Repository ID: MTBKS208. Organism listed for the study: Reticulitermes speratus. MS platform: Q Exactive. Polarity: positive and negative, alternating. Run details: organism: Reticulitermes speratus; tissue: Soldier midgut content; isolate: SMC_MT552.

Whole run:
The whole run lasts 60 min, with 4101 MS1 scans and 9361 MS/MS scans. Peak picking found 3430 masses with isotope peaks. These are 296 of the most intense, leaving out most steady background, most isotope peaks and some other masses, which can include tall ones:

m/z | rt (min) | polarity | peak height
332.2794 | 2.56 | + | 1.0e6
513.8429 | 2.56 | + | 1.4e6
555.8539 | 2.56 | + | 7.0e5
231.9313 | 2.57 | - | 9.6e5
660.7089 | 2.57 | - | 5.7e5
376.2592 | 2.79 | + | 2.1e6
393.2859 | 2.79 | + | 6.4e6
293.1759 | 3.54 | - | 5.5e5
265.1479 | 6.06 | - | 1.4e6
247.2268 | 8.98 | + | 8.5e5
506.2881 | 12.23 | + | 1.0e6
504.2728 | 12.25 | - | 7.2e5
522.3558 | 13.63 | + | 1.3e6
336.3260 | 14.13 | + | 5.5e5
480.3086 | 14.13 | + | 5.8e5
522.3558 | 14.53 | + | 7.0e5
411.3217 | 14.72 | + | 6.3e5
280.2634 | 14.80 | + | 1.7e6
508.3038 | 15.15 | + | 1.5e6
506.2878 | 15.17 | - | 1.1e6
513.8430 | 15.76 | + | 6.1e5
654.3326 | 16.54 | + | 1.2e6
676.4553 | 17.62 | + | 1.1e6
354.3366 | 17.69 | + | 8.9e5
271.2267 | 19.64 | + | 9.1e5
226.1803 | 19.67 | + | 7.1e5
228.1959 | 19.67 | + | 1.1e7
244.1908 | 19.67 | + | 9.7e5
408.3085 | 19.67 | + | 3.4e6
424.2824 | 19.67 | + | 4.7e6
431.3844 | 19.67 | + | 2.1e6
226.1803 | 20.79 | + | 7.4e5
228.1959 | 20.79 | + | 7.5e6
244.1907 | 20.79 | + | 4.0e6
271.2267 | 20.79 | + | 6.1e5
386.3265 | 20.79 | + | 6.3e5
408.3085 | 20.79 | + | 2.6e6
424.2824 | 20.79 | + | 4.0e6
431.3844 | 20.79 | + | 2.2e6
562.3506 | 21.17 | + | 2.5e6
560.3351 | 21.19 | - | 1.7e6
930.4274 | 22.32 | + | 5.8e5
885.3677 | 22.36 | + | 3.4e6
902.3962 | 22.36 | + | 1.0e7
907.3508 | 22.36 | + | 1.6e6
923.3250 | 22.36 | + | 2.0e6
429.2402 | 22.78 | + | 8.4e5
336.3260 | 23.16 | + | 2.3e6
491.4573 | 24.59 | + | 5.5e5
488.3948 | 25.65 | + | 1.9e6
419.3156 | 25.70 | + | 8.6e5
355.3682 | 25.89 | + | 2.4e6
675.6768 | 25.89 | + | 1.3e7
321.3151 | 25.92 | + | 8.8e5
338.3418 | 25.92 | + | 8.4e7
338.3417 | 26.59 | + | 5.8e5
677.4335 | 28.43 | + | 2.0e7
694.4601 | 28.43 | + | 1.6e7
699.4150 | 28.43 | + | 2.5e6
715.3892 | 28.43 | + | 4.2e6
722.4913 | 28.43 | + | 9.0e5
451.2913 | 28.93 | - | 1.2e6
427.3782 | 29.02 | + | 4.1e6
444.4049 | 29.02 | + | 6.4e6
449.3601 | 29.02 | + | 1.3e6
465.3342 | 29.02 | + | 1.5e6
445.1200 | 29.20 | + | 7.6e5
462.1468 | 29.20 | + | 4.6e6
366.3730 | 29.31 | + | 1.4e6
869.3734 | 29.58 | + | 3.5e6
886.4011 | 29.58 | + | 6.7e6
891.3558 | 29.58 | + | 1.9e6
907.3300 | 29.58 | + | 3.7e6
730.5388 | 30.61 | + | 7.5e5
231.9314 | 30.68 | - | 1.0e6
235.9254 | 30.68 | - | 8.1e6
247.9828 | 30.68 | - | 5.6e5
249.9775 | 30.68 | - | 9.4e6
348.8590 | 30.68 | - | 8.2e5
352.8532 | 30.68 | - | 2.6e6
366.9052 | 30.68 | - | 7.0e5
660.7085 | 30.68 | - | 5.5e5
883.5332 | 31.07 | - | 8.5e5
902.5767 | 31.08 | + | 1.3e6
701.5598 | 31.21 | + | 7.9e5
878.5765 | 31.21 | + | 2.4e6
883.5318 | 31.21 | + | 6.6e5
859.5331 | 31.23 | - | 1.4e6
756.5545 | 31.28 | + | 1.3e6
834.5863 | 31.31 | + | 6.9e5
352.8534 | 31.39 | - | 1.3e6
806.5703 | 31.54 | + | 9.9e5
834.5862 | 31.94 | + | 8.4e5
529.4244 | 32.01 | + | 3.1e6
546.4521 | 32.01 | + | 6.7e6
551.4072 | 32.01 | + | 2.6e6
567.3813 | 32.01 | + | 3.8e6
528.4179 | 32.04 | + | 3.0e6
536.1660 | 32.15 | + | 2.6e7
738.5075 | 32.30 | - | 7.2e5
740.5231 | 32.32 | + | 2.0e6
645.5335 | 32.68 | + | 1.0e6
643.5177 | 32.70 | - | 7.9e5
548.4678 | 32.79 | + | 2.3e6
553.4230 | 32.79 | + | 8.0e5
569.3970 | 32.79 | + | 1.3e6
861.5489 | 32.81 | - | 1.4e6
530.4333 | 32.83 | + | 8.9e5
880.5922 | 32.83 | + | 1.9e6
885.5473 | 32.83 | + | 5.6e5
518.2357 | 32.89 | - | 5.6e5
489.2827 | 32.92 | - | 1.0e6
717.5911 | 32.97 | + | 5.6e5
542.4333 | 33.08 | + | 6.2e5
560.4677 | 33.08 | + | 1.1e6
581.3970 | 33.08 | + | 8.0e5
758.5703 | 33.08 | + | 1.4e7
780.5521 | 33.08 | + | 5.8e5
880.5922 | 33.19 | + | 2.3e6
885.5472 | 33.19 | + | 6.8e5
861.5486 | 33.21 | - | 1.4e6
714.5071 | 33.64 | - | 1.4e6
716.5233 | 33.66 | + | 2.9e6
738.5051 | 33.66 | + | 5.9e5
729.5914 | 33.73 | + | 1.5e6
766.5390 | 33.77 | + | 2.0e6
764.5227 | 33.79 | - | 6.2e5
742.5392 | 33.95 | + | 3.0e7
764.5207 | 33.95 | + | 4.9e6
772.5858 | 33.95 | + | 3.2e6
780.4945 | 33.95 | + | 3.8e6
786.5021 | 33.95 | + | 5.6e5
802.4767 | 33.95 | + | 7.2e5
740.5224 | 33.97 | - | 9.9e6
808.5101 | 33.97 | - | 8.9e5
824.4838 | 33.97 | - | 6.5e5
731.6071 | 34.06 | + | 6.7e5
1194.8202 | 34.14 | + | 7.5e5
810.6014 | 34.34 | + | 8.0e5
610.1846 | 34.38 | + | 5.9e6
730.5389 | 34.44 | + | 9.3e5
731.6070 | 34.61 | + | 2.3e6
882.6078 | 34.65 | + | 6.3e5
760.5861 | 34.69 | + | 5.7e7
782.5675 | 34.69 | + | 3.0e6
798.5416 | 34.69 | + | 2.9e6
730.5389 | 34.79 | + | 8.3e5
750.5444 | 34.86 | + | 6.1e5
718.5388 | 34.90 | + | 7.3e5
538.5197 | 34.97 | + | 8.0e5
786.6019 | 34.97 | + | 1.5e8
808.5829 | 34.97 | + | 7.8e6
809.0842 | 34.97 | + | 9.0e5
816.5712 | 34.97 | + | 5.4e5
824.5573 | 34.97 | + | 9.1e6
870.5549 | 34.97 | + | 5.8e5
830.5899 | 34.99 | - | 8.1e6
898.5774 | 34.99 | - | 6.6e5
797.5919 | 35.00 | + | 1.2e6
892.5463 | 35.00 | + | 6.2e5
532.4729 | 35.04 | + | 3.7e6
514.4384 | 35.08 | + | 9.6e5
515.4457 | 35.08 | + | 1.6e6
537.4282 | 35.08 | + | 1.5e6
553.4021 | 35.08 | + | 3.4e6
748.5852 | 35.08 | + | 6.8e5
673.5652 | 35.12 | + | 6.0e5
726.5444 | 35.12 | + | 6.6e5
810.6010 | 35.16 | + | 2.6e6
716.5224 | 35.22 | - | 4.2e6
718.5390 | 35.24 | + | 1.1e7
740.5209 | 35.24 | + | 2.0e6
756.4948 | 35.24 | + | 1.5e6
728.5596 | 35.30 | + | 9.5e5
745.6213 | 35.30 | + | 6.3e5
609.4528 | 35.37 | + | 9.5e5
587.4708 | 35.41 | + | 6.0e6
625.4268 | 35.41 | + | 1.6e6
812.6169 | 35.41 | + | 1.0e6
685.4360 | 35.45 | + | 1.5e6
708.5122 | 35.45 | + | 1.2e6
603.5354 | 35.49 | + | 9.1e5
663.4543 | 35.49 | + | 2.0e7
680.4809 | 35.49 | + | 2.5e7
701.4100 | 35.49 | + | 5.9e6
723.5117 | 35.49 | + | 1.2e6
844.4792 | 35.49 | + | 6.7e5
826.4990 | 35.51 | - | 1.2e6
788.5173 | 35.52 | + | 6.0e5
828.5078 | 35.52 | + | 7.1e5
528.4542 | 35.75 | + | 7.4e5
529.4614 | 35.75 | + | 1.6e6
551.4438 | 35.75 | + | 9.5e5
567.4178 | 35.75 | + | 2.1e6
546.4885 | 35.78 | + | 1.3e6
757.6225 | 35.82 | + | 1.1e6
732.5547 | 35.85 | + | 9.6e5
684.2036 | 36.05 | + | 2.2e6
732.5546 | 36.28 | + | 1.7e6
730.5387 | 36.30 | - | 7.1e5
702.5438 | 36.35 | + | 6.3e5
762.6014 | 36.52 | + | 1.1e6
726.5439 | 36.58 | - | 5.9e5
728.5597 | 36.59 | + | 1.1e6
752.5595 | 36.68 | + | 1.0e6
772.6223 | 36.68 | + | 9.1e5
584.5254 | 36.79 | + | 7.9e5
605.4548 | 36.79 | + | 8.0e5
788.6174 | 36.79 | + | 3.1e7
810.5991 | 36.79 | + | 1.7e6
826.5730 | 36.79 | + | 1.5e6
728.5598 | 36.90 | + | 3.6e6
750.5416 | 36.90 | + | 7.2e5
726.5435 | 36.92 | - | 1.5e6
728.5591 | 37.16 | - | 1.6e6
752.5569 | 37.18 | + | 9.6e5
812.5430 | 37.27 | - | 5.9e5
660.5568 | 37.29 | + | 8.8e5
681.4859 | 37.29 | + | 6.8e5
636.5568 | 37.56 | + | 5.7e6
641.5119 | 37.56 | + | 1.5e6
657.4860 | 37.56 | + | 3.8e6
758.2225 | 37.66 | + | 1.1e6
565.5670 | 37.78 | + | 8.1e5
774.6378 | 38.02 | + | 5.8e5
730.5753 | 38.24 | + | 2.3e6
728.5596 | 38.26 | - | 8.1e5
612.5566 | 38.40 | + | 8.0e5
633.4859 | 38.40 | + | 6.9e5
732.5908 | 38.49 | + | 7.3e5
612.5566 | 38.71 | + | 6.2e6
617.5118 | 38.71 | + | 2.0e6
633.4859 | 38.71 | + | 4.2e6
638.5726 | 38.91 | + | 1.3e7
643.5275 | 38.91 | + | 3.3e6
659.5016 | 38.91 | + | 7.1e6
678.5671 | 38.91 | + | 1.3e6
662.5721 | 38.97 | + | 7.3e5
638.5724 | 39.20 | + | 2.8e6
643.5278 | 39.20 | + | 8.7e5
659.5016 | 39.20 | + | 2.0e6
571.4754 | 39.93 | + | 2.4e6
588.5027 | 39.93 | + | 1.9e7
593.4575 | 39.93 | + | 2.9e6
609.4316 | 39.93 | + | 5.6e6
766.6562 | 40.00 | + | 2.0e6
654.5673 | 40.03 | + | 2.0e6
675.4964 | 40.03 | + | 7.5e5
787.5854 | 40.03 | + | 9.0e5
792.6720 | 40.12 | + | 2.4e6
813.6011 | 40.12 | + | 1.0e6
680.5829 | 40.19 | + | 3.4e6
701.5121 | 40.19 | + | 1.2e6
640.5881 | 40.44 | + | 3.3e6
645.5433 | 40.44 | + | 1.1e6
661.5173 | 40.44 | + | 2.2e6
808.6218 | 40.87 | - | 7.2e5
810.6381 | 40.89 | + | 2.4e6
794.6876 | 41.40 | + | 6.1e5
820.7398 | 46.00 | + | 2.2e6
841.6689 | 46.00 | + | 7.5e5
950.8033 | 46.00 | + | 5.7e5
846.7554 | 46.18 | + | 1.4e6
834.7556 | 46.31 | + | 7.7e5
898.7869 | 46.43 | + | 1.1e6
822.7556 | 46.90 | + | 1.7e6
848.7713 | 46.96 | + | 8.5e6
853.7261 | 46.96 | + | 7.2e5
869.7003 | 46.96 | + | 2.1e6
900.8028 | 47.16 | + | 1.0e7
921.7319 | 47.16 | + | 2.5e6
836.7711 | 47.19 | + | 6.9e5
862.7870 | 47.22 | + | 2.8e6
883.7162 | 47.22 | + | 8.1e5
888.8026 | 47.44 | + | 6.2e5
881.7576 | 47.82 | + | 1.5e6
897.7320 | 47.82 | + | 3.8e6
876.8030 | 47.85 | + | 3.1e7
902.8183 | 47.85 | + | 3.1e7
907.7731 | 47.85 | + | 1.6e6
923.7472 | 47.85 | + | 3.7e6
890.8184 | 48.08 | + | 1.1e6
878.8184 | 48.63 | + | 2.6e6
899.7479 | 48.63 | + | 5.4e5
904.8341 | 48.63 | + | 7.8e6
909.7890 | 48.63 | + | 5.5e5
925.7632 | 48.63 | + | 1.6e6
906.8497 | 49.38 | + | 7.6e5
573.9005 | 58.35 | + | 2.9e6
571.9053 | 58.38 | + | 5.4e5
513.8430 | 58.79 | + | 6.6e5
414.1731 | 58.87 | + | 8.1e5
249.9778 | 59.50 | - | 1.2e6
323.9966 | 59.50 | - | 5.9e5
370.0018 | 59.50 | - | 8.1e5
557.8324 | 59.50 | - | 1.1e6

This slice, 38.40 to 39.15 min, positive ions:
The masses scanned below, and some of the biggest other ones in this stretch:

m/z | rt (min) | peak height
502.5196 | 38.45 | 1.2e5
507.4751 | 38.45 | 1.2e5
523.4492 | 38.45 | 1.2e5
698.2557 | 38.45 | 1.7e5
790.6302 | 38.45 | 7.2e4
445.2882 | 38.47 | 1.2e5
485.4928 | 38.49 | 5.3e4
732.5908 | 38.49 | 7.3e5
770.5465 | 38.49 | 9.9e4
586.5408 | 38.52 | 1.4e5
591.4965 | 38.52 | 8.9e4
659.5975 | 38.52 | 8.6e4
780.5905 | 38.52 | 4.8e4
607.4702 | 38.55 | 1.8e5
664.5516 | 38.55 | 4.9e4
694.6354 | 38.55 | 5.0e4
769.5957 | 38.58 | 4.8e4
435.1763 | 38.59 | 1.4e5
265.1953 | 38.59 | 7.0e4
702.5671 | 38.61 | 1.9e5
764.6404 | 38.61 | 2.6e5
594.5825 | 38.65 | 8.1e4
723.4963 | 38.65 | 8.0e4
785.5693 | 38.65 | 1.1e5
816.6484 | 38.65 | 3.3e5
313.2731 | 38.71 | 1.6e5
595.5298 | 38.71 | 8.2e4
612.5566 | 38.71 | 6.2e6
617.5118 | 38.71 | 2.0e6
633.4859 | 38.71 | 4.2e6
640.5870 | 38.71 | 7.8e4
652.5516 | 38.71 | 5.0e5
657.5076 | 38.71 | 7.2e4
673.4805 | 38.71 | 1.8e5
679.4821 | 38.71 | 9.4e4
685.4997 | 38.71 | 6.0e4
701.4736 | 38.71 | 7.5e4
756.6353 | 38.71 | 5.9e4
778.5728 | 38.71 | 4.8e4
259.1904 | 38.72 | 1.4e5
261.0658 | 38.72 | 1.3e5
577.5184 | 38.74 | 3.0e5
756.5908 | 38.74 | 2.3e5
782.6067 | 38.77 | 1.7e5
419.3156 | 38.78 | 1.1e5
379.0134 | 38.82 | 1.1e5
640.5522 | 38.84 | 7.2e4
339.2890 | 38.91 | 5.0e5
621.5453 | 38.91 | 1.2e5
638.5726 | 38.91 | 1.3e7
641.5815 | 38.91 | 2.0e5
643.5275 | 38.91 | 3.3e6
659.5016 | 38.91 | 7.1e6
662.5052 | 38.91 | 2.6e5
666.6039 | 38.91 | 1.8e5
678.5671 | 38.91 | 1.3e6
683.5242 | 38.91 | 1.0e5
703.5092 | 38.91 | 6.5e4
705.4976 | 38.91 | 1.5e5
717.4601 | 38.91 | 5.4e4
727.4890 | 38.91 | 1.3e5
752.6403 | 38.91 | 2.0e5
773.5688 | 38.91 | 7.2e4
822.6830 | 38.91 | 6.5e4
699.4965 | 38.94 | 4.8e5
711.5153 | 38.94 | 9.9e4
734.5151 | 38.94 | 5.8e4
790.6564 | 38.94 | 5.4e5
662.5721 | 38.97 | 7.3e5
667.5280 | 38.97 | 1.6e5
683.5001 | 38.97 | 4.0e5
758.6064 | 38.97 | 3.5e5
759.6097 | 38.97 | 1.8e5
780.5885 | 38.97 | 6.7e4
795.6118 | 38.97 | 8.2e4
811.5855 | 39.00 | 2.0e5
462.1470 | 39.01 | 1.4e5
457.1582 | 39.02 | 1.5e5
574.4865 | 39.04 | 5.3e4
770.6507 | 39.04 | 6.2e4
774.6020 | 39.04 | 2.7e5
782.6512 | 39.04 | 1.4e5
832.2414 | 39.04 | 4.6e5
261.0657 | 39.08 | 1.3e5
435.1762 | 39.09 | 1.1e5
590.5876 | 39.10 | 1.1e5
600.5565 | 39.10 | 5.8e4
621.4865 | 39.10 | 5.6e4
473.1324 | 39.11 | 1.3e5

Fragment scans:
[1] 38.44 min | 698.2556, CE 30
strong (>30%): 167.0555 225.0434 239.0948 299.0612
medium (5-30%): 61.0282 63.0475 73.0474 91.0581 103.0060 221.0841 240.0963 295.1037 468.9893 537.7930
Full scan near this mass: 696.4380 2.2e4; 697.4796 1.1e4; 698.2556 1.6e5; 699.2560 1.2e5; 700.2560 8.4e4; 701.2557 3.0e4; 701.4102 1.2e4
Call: Reads as siloxane background ion.

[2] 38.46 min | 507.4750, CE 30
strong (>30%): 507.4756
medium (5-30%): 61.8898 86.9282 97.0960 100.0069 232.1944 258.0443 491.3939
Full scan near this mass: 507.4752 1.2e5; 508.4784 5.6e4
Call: Best ion formula, uncertain: C31H64NaO3+. Another ion of the same compound would help confirm this.

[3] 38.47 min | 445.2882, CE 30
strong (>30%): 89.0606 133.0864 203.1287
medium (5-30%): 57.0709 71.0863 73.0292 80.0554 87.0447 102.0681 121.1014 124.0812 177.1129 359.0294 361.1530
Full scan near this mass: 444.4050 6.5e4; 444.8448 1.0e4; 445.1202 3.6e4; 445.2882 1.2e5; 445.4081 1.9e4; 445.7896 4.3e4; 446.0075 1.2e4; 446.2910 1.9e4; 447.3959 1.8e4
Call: No annotation. The spectrum may be mixed.

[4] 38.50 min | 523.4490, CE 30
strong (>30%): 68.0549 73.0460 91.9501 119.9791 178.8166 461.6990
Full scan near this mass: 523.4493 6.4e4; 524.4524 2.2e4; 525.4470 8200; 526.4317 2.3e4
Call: Comes out with scan 2, and the two masses fit one molecule, C31H64O3, as [M+Na]+ there and [M+K]+ here. So this ion is probably C31H64KO3+.

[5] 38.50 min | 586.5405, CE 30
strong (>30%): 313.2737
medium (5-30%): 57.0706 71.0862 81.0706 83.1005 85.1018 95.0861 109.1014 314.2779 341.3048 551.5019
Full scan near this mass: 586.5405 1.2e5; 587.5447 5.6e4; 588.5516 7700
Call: Lipid: DG 16:0_16:0 (C35H68O5, [M+NH4]+). Branching and the place of the chain on the backbone are not determined.
Peak formulas, by exact mass:
57.0706 = C4H9+
71.0862 = C5H11+
81.0706 = C6H9+
85.1018 = C6H13+
95.0861 = C7H11+
109.1014 = C8H13+

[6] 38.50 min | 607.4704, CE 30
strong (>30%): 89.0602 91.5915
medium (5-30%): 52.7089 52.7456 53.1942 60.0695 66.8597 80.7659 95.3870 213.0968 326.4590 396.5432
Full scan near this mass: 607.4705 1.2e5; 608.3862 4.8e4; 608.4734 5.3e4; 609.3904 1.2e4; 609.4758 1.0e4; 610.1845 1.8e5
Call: Comes out with scan 5, and the two masses fit one molecule, C35H68O5, as [M+NH4]+ there and [M+K]+ here. That would make the ion C35H68KO5+.

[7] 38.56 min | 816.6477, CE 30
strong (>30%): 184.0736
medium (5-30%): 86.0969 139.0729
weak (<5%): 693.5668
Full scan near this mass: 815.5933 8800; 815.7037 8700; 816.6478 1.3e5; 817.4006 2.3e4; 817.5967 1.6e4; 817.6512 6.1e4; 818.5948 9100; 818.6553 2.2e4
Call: phosphatidylcholine; PC 38:1; C46H90NO8P; [M+H]+. Sum composition; the individual chains are not resolved.
Peak formulas, by exact mass:
86.0969 = C5H12N+
184.0736 = C5H15NO4P+

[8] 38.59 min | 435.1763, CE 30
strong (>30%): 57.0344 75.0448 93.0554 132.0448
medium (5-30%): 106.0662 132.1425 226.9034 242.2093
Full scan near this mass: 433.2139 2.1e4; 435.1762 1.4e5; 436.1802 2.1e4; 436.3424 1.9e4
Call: Best ion formula, uncertain: C21H27N2O8+.
Peak formulas, by exact mass:
57.0344 = C3H5O+
75.0448 = C3H7O2+
93.0554 = C3H9O3+
106.0662 = C7H8N+
132.0448 = C8H6NO+
Structure candidates for C21H26N2O8 [M+H]+, most likely first:
O=C(Nc1ccc(Cc2ccc(NC(=O)OCC(O)CO)cc2)cc1)OCC(O)CO (in silico), p=18%
other, p=82%

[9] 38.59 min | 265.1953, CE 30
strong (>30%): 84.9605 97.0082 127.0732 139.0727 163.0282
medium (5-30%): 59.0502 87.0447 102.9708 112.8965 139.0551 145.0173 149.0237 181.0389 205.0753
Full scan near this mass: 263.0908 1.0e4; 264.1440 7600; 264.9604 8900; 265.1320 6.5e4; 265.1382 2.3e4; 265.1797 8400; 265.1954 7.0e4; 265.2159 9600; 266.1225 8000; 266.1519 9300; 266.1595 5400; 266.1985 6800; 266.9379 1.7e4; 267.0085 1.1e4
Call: No confident match or formula. The spectrum may be mixed.

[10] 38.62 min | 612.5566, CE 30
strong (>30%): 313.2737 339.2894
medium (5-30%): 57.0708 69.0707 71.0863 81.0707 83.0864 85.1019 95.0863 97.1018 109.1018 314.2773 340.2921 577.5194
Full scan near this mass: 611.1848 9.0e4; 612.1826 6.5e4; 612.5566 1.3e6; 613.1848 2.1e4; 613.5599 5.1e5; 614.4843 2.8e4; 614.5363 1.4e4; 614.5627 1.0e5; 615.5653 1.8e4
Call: DG 16:0_18:1, C37H70O5, [M+NH4]+; diacylglycerol by its class-specific fragments.
Peak formulas, by exact mass:
57.0708 = C4H9+
69.0707 = C5H9+
71.0863 = C5H11+
81.0707 = C6H9+
83.0864 = C6H11+
85.1019 = C6H13+
95.0863 = C7H11+
97.1018 = C7H13+
109.1018 = C8H13+
339.2894 = C21H39O3+
577.5194 = C37H69O4+ (H2O + NH3 lost)

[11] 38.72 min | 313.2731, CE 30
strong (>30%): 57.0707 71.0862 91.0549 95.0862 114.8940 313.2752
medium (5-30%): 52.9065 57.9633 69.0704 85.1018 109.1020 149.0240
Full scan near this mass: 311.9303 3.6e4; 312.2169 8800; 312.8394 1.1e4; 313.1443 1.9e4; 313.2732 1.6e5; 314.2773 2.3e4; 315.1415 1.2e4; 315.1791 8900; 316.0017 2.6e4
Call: Likely the lipid MG 16:0 (C19H38O4, [M+H-H2O]+).
Peak formulas, by exact mass:
57.0707 = C4H9+
69.0704 = C5H9+
71.0862 = C5H11+
85.1018 = C6H13+
91.0549 = C7H7+
95.0862 = C7H11+
109.1020 = C8H13+
313.2752 = precursor

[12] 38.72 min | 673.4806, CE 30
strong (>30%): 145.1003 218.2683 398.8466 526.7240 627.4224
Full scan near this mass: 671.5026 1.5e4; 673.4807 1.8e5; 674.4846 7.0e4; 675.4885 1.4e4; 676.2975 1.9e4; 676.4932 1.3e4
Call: Best ion formula, uncertain: C39H70KO6+. Another ion of the same compound would help confirm this. Much of the strong signal is not assigned to this ion.

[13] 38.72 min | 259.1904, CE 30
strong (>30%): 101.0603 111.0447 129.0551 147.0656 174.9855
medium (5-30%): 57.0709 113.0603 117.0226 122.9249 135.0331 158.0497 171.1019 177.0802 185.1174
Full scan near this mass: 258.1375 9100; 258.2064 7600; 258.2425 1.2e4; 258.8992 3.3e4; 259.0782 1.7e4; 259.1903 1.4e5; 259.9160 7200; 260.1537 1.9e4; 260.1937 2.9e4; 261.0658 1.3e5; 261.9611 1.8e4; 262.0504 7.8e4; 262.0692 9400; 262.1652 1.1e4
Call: [M+H]+ of C14H26O4; best candidate, uncertain: dibutyladipate, CCCCOC(=O)CCCCC(=O)OCCCC. Class: Fatty Acyls.
Peak formulas, by exact mass:
57.0709 = C4H9+
101.0603 = C5H9O2+
111.0447 = C6H7O2+
113.0603 = C6H9O2+
129.0551 = C6H9O3+
147.0656 = C6H11O4+
171.1019 = C9H15O3+ (C5H12O lost)
185.1174 = C10H17O3+ (C4H10O lost)
Structure candidates for C14H26O4 [M+H]+, most likely first:
dibutyladipate, CCCCOC(=O)CCCCC(=O)OCCCC, p=54%
Diisobutyl adipate, CC(C)COC(=O)CCCCC(=O)OCC(C)C, p=19%
other, p=27%

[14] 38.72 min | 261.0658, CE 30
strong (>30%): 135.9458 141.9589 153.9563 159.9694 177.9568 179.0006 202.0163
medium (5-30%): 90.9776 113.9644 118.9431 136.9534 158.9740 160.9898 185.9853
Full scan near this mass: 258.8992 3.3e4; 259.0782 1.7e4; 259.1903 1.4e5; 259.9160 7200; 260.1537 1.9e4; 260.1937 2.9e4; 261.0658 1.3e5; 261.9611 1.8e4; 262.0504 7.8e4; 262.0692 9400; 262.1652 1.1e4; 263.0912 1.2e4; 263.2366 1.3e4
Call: Likely iron adduct ion: FeC9H19NO4+.

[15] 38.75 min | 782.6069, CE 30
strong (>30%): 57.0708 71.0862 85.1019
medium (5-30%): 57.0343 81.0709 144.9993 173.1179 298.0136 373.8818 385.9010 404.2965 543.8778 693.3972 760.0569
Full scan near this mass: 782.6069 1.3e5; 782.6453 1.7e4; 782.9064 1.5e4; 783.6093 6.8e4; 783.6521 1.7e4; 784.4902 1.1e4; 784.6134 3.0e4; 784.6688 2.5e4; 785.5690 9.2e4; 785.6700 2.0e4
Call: Not annotated.

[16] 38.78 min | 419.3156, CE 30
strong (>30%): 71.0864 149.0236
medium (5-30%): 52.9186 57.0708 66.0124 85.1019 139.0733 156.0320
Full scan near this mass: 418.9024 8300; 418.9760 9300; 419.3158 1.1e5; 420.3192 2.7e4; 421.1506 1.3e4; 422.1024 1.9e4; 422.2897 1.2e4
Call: C26H43O4+; most likely C26H42O4 as [M+H]+. No structure assigned. Class: Benzene and substituted derivatives.
Peak formulas, by exact mass:
57.0708 = C4H9+
71.0864 = C5H11+
85.1019 = C6H13+
149.0236 = C8H5O3+

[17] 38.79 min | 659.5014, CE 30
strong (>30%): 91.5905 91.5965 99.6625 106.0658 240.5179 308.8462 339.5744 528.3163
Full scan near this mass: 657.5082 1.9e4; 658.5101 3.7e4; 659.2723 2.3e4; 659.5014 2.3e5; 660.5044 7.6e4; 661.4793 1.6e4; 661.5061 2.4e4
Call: The ion is C39H72KO5+. Another ion of the same compound would help confirm this. Much of the strong signal is not assigned to this ion.

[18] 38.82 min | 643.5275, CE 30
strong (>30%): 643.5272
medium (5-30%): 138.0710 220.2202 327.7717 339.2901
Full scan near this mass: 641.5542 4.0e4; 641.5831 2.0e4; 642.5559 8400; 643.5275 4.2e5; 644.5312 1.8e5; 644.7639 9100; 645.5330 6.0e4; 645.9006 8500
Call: Elutes with scan 17, and together they fit one molecule, C39H72O5, as [M+K]+ there and [M+Na]+ here. That would make the ion C39H72NaO5+.

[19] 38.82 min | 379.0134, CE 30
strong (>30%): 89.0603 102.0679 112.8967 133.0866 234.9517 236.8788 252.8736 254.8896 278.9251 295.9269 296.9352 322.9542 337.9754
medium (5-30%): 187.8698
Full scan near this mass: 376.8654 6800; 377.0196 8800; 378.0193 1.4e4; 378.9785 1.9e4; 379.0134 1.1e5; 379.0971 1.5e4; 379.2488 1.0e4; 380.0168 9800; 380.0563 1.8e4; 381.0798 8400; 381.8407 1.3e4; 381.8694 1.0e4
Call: Reads as inorganic or metal-containing ion.

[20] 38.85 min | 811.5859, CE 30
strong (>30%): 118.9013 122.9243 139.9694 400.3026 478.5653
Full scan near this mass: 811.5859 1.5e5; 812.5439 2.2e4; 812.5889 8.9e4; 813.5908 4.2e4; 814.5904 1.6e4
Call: Best ion formula, uncertain: C48H84KO7+. Another ion of the same compound would help confirm this. Much of the strong signal is not assigned to this ion.

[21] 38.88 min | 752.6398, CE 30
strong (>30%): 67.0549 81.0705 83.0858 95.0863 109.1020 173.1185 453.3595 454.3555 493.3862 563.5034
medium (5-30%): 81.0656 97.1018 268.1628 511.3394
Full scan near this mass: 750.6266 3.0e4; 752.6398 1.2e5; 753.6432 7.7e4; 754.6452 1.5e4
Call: Best ion formula, uncertain: C45H86NO7+.
Peak formulas, by exact mass:
67.0549 = C5H7+
81.0705 = C6H9+
83.0858 = C6H11+
95.0863 = C7H11+
97.1018 = C7H13+
109.1020 = C8H13+
173.1185 = C9H17O3+
453.3595 = C27H49O5+

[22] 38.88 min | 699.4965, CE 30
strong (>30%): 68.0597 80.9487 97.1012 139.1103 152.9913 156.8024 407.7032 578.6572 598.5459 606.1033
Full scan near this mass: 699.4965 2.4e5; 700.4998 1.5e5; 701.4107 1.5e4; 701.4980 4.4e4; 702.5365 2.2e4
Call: The ion is C41H72KO6+. Another ion of the same compound would help confirm this. Much of the strong signal is not assigned to this ion.

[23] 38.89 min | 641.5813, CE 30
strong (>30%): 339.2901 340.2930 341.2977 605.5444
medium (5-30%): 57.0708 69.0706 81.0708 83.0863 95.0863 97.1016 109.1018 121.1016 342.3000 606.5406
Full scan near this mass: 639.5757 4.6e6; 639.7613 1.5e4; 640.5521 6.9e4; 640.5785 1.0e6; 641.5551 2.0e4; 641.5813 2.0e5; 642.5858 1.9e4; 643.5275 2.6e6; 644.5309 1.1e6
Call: Not annotated.

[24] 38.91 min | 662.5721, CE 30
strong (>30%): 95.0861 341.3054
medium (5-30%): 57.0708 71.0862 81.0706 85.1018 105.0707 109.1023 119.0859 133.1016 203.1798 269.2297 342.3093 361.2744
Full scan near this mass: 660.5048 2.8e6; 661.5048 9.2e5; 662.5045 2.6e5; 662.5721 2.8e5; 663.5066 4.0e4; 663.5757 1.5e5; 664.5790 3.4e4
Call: Best ion formula, uncertain: C41H76NO5+.
Peak formulas, by exact mass:
57.0708 = C4H9+
71.0862 = C5H11+
81.0706 = C6H9+
85.1018 = C6H13+
95.0861 = C7H11+
105.0707 = C8H9+
109.1023 = C8H13+
119.0859 = C9H11+
133.1016 = C10H13+
203.1798 = C15H23+
341.3054 = C21H41O3+
361.2744 = C23H37O3+

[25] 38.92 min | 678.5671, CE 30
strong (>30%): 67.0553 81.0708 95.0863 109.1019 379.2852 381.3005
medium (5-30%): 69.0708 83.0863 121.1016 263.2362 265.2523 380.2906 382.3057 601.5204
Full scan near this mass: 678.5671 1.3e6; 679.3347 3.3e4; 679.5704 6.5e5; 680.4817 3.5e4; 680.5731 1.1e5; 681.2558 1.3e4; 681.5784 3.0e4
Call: Appears at about the same time as scan 22, and the two masses fit one molecule, C41H72O6, as [M+K]+ there and [M+NH4]+ here. That would make the ion C41H76NO6+.
Peak formulas, by exact mass:
67.0553 = C5H7+
69.0708 = C5H9+
81.0708 = C6H9+
83.0863 = C6H11+
95.0863 = C7H11+
109.1019 = C8H13+
121.1016 = C9H13+
379.2852 = C23H39O4+
381.3005 = C23H41O4+
601.5204 = C39H69O4+ (C2H7NO2 lost)

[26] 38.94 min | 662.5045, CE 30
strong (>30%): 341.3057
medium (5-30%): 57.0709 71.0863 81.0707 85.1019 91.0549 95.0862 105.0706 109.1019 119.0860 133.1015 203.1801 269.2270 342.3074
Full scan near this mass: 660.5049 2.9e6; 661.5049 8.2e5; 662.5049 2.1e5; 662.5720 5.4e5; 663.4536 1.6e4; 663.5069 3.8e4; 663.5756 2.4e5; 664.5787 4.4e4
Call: No annotation. The spectrum may be mixed.

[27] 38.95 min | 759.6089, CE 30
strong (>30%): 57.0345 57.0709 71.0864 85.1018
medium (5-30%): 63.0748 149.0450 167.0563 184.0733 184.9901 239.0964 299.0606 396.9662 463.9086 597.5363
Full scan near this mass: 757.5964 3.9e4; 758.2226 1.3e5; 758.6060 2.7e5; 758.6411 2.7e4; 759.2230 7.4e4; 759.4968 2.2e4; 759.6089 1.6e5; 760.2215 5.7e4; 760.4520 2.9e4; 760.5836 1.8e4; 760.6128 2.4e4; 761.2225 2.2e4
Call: Unknown.

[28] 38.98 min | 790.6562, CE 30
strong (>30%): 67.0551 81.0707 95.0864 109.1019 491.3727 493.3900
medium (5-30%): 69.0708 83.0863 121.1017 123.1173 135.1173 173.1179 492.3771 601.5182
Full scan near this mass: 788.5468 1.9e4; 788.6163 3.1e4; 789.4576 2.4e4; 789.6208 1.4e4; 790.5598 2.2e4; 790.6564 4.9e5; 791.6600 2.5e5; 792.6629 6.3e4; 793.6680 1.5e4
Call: Elutes with scan 20, and together they fit one molecule, C48H84O7, as [M+K]+ there and [M+NH4]+ here. So this ion is probably C48H88NO7+.
Peak formulas, by exact mass:
67.0551 = C5H7+
69.0708 = C5H9+
81.0707 = C6H9+
83.0863 = C6H11+
95.0864 = C7H11+
109.1019 = C8H13+
121.1017 = C9H13+
123.1173 = C9H15+
135.1173 = C10H15+
173.1179 = C9H17O3+
493.3900 = C30H53O5+

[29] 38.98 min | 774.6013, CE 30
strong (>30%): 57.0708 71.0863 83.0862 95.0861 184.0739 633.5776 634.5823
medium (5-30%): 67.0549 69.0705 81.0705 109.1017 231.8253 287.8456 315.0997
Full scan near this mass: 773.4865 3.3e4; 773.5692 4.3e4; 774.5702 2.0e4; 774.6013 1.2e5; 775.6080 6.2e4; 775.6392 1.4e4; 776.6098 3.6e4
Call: The ion is C43H85NO8P+.
Peak formulas, by exact mass:
57.0708 = C4H9+
67.0549 = C5H7+
69.0705 = C5H9+
71.0863 = C5H11+
81.0705 = C6H9+
83.0862 = C6H11+
95.0861 = C7H11+
109.1017 = C8H13+
184.0739 = C5H15NO4P+
315.0997 = C14H20O6P+

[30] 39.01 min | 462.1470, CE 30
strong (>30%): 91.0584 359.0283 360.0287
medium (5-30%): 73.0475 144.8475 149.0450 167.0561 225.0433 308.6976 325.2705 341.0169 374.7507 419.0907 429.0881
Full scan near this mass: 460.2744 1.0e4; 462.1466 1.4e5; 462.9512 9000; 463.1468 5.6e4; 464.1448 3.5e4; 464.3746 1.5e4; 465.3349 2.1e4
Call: Reads as siloxane background ion.

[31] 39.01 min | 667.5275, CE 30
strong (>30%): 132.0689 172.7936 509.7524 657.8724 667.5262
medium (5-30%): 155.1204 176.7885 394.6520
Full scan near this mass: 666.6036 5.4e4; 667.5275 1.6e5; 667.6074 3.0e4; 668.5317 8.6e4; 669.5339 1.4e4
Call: Comes out with scan 24, and together they fit one molecule, C41H72O5, as [M+NH4]+ there and [M+Na]+ here. Going by this scan only: Reads as inorganic or metal-containing ion.

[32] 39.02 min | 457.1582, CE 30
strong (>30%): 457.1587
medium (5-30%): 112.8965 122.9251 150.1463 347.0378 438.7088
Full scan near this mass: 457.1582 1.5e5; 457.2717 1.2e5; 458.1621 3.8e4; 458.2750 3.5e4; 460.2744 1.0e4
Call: Best ion formula, uncertain: C21H26N2NaO8+. Another ion of the same compound would help confirm this.

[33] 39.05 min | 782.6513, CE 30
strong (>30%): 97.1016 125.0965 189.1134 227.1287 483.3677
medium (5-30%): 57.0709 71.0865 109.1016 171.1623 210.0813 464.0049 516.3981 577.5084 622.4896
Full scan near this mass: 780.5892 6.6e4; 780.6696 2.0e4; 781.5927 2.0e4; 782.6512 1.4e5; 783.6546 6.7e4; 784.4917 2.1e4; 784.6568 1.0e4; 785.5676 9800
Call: The ion is C46H88NO8+. A better scan would help confirm this.
Peak formulas, by exact mass:
57.0709 = C4H9+
71.0865 = C5H11+
97.1016 = C7H13+
109.1016 = C8H13+
125.0965 = C8H13O+
189.1134 = C9H17O4+
227.1287 = C12H19O4+
577.5084 = C36H67NO4+•

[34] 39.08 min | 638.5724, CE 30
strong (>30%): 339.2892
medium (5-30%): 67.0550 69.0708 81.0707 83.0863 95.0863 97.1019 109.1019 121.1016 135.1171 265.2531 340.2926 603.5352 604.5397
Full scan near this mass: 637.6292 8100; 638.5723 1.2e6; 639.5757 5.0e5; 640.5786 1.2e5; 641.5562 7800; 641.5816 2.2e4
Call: This mass peaks at the same time as that of scan 17, and the two masses fit one molecule, C39H72O5, as [M+K]+ there and [M+NH4]+ here. Fragments are those of a diacylglycerol. Mass fits DG 18:1_18:1, C39H72O5, as [M+NH4]+. Chain lengths come from the fragments; sn-positions and double-bond positions are open.
Peak formulas, by exact mass:
67.0550 = C5H7+
69.0708 = C5H9+
81.0707 = C6H9+
83.0863 = C6H11+
95.0863 = C7H11+
97.1019 = C7H13+
109.1019 = C8H13+
121.1016 = C9H13+
135.1171 = C10H15+
265.2531 = C18H33O+
603.5352 = C39H71O4+ (H2O + NH3 lost)

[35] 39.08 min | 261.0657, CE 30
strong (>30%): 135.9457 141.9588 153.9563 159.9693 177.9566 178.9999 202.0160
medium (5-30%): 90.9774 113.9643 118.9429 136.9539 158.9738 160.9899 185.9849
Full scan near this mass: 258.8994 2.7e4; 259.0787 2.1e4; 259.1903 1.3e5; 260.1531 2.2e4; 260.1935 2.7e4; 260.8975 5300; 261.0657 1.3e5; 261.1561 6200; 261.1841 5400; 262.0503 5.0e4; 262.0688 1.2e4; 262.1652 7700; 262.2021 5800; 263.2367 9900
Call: Likely iron adduct ion: FeC9H19NO4+.

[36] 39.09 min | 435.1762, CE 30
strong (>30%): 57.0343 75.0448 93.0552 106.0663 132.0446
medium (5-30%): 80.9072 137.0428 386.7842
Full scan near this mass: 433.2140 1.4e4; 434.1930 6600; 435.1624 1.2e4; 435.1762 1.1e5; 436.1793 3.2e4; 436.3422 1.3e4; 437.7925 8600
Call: Best ion formula, uncertain: C21H27N2O8+.
Peak formulas, by exact mass:
57.0343 = C3H5O+
75.0448 = C3H7O2+
93.0552 = C3H9O3+
106.0663 = C7H8N+
132.0446 = C8H6NO+
Structure candidates for C21H26N2O8 [M+H]+, most likely first:
O=C(Nc1ccc(Cc2ccc(NC(=O)OCC(O)CO)cc2)cc1)OCC(O)CO (in silico), p=18%
other, p=82%

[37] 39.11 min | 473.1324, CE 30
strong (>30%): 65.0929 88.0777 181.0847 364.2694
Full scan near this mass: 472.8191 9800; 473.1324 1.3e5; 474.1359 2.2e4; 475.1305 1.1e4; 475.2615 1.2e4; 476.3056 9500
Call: Best ion formula, uncertain: C21H26KN2O8+. Another ion of the same compound would help confirm this. Much of the strong signal is not assigned to this ion.

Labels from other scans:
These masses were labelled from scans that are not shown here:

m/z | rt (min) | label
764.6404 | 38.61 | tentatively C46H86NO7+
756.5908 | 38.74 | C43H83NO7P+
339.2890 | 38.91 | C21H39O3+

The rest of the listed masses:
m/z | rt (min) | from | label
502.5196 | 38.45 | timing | probably [M+NH4]+ of the molecule that gives 507.4751 (tentatively C31H64O3)
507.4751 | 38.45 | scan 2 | tentatively C31H64NaO3+, which with 485.4928, 502.5196 and 523.4492 fits [M+Na]+ of C31H64O3
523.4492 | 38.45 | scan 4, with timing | probably [M+K]+ of the molecule that gives 507.4751 (tentatively C31H64O3)
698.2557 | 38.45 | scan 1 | probably a siloxane background ion
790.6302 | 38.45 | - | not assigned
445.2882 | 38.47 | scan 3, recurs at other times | not assigned (perhaps background, or a peak's tail)
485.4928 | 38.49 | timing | probably [M+H]+ of the molecule that gives 507.4751 (tentatively C31H64O3)
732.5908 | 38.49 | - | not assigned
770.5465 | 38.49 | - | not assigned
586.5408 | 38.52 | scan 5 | DG 16:0_16:0, C35H68O5 [M+NH4]+
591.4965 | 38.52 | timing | probably [M+Na]+ of the molecule that gives 586.5408 (DG 16:0_16:0)
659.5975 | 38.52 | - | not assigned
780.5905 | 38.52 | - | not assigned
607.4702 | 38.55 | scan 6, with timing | probably [M+K]+ of the molecule that gives 586.5408 (DG 16:0_16:0)
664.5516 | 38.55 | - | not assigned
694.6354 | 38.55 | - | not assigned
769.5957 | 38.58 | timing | probably [M+Na]+ of the molecule that gives 764.6404 (tentatively C46H82O7)
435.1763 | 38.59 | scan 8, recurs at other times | tentatively C21H27N2O8+ (perhaps background, or a peak's tail)
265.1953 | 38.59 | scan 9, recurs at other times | not assigned (perhaps background, or a peak's tail)
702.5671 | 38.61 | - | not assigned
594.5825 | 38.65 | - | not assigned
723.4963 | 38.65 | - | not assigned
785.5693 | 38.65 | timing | probably [M+K]+ of the molecule that gives 764.6404 (tentatively C46H82O7)
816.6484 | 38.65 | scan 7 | PC 38:1, C46H90NO8P [M+H]+
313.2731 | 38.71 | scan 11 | likely MG 16:0, C19H38O4 [M+H-H2O]+
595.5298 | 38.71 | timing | probably [M+H]+ of the molecule that gives 612.5566 (DG 16:0_18:1)
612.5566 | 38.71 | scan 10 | DG 16:0_18:1, C37H70O5 [M+NH4]+
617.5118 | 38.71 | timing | probably [M+Na]+ of the molecule that gives 612.5566 (DG 16:0_18:1)
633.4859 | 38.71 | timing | probably [M+K]+ of the molecule that gives 612.5566 (DG 16:0_18:1)
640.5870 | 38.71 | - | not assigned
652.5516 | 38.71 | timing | probably [M+NH4]+ of the molecule that gives 673.4805 (tentatively C39H70O6)
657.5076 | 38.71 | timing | probably [M+Na]+ of the molecule that gives 673.4805 (tentatively C39H70O6)
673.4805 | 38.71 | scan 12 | tentatively C39H70KO6+ (the spectrum may be mixed), which with 657.5076 and 652.5516 fits [M+K]+ of C39H70O6
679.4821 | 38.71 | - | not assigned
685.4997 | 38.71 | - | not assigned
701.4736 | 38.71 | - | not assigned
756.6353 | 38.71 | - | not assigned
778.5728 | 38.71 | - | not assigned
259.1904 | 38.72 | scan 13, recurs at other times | tentatively dibutyladipate, C14H26O4 [M+H]+, usually a lab contaminant (perhaps background, or a peak's tail)
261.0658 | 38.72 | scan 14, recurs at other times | probably an iron adduct ion (perhaps background, or a peak's tail)
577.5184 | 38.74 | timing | probably [M+H-H2O]+ of the molecule that gives 612.5566 (DG 16:0_18:1)
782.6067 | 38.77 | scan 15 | not assigned
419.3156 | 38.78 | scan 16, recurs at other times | probably C26H42O4 [M+H]+ (perhaps background, or a peak's tail)
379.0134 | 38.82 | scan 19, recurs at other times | probably an inorganic or metal-containing ion (perhaps background, or a peak's tail)
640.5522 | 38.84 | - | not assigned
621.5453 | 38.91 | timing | probably [M+H]+ of the molecule that gives 638.5726 (DG 18:1_18:1)
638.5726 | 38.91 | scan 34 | DG 18:1_18:1, C39H72O5 [M+NH4]+
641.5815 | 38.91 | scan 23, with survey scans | probably an isotope peak of 638.5726
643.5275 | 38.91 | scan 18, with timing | probably [M+Na]+ of the molecule that gives 638.5726 (DG 18:1_18:1)
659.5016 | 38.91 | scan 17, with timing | probably [M+K]+ of the molecule that gives 638.5726 (DG 18:1_18:1)
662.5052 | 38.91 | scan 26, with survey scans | probably an isotope peak of 659.5016
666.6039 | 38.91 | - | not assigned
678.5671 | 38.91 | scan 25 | tentatively C41H76NO6+, which with 683.5242 and 699.4965 fits [M+NH4]+ of C41H72O6
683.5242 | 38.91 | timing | probably [M+Na]+ of the molecule that gives 678.5671 (tentatively C41H72O6)
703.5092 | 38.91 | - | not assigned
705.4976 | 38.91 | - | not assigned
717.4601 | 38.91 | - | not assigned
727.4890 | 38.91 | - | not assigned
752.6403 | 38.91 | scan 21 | tentatively C45H86NO7+
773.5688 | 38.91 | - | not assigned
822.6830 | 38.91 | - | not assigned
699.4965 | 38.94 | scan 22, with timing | probably [M+K]+ of the molecule that gives 678.5671 (tentatively C41H72O6)
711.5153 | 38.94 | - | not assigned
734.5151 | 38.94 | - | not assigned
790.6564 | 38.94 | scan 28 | probably C48H84O7 [M+NH4]+
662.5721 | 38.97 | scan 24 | tentatively C41H76NO5+, which with 667.5280 and 683.5001 fits [M+NH4]+ of C41H72O5
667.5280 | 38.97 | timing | probably [M+Na]+ of the molecule that gives 662.5721 (tentatively C41H72O5)
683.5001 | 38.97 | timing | probably [M+K]+ of the molecule that gives 662.5721 (tentatively C41H72O5)
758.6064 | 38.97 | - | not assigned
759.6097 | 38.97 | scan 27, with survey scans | probably an isotope peak of 758.6064
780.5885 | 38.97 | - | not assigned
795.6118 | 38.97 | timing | probably [M+Na]+ of the molecule that gives 790.6564 (C48H84O7)
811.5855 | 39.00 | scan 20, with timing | probably [M+K]+ of the molecule that gives 790.6564 (C48H84O7)
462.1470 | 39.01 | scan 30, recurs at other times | probably a siloxane background ion (perhaps background, or a peak's tail)
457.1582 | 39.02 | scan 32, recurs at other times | tentatively C21H26N2NaO8+ (perhaps background, or a peak's tail)
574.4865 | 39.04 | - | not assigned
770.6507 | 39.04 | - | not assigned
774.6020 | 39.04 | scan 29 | C43H85NO8P+
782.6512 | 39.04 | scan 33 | probably C46H88NO8+
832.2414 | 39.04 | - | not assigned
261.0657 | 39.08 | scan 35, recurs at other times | probably an iron adduct ion (perhaps background, or a peak's tail)
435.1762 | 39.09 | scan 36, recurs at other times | tentatively C21H27N2O8+ (perhaps background, or a peak's tail)
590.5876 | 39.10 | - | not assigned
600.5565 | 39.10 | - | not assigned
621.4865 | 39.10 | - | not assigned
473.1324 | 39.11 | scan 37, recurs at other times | tentatively C21H26KN2O8+ (the spectrum may be mixed) (perhaps background, or a peak's tail)

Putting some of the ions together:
- At 38.45 min, 4 masses probably come from one molecule, C31H64O3: 507.4751 [M+Na]+, 485.4928 [M+H]+, 502.5196 [M+NH4]+ and 523.4492 [M+K]+.
- At 38.52 min, 3 masses probably come from one molecule, DG 16:0_16:0 (C35H68O5): 586.5408 [M+NH4]+, 591.4965 [M+Na]+ and 607.4702 [M+K]+.
- At 38.61 min, 3 masses probably come from one molecule, C46H82O7: 764.6404 [M+NH4]+, 769.5957 [M+Na]+ and 785.5693 [M+K]+.
- At 38.71 min, 5 masses probably come from one molecule, DG 16:0_18:1 (C37H70O5): 612.5566 [M+NH4]+, 595.5298 [M+H]+, 617.5118 [M+Na]+, 633.4859 [M+K]+ and 577.5184 [M+H-H2O]+.
- At 38.71 min, 3 masses probably come from one molecule, C39H70O6: 673.4805 [M+K]+, 657.5076 [M+Na]+ and 652.5516 [M+NH4]+.
- At 38.91 min, 4 masses probably come from one molecule, DG 18:1_18:1 (C39H72O5): 638.5726 [M+NH4]+, 621.5453 [M+H]+, 643.5275 [M+Na]+ and 659.5016 [M+K]+.
- At 38.91 min, 3 masses probably come from one molecule, C41H72O6: 678.5671 [M+NH4]+, 683.5242 [M+Na]+ and 699.4965 [M+K]+.
- At 38.94 min, 3 masses probably come from one molecule, C48H84O7: 790.6564 [M+NH4]+, 795.6118 [M+Na]+ and 811.5855 [M+K]+.
- At 38.97 min, 3 masses probably come from one molecule, C41H72O5: 662.5721 [M+NH4]+, 667.5280 [M+Na]+ and 683.5001 [M+K]+.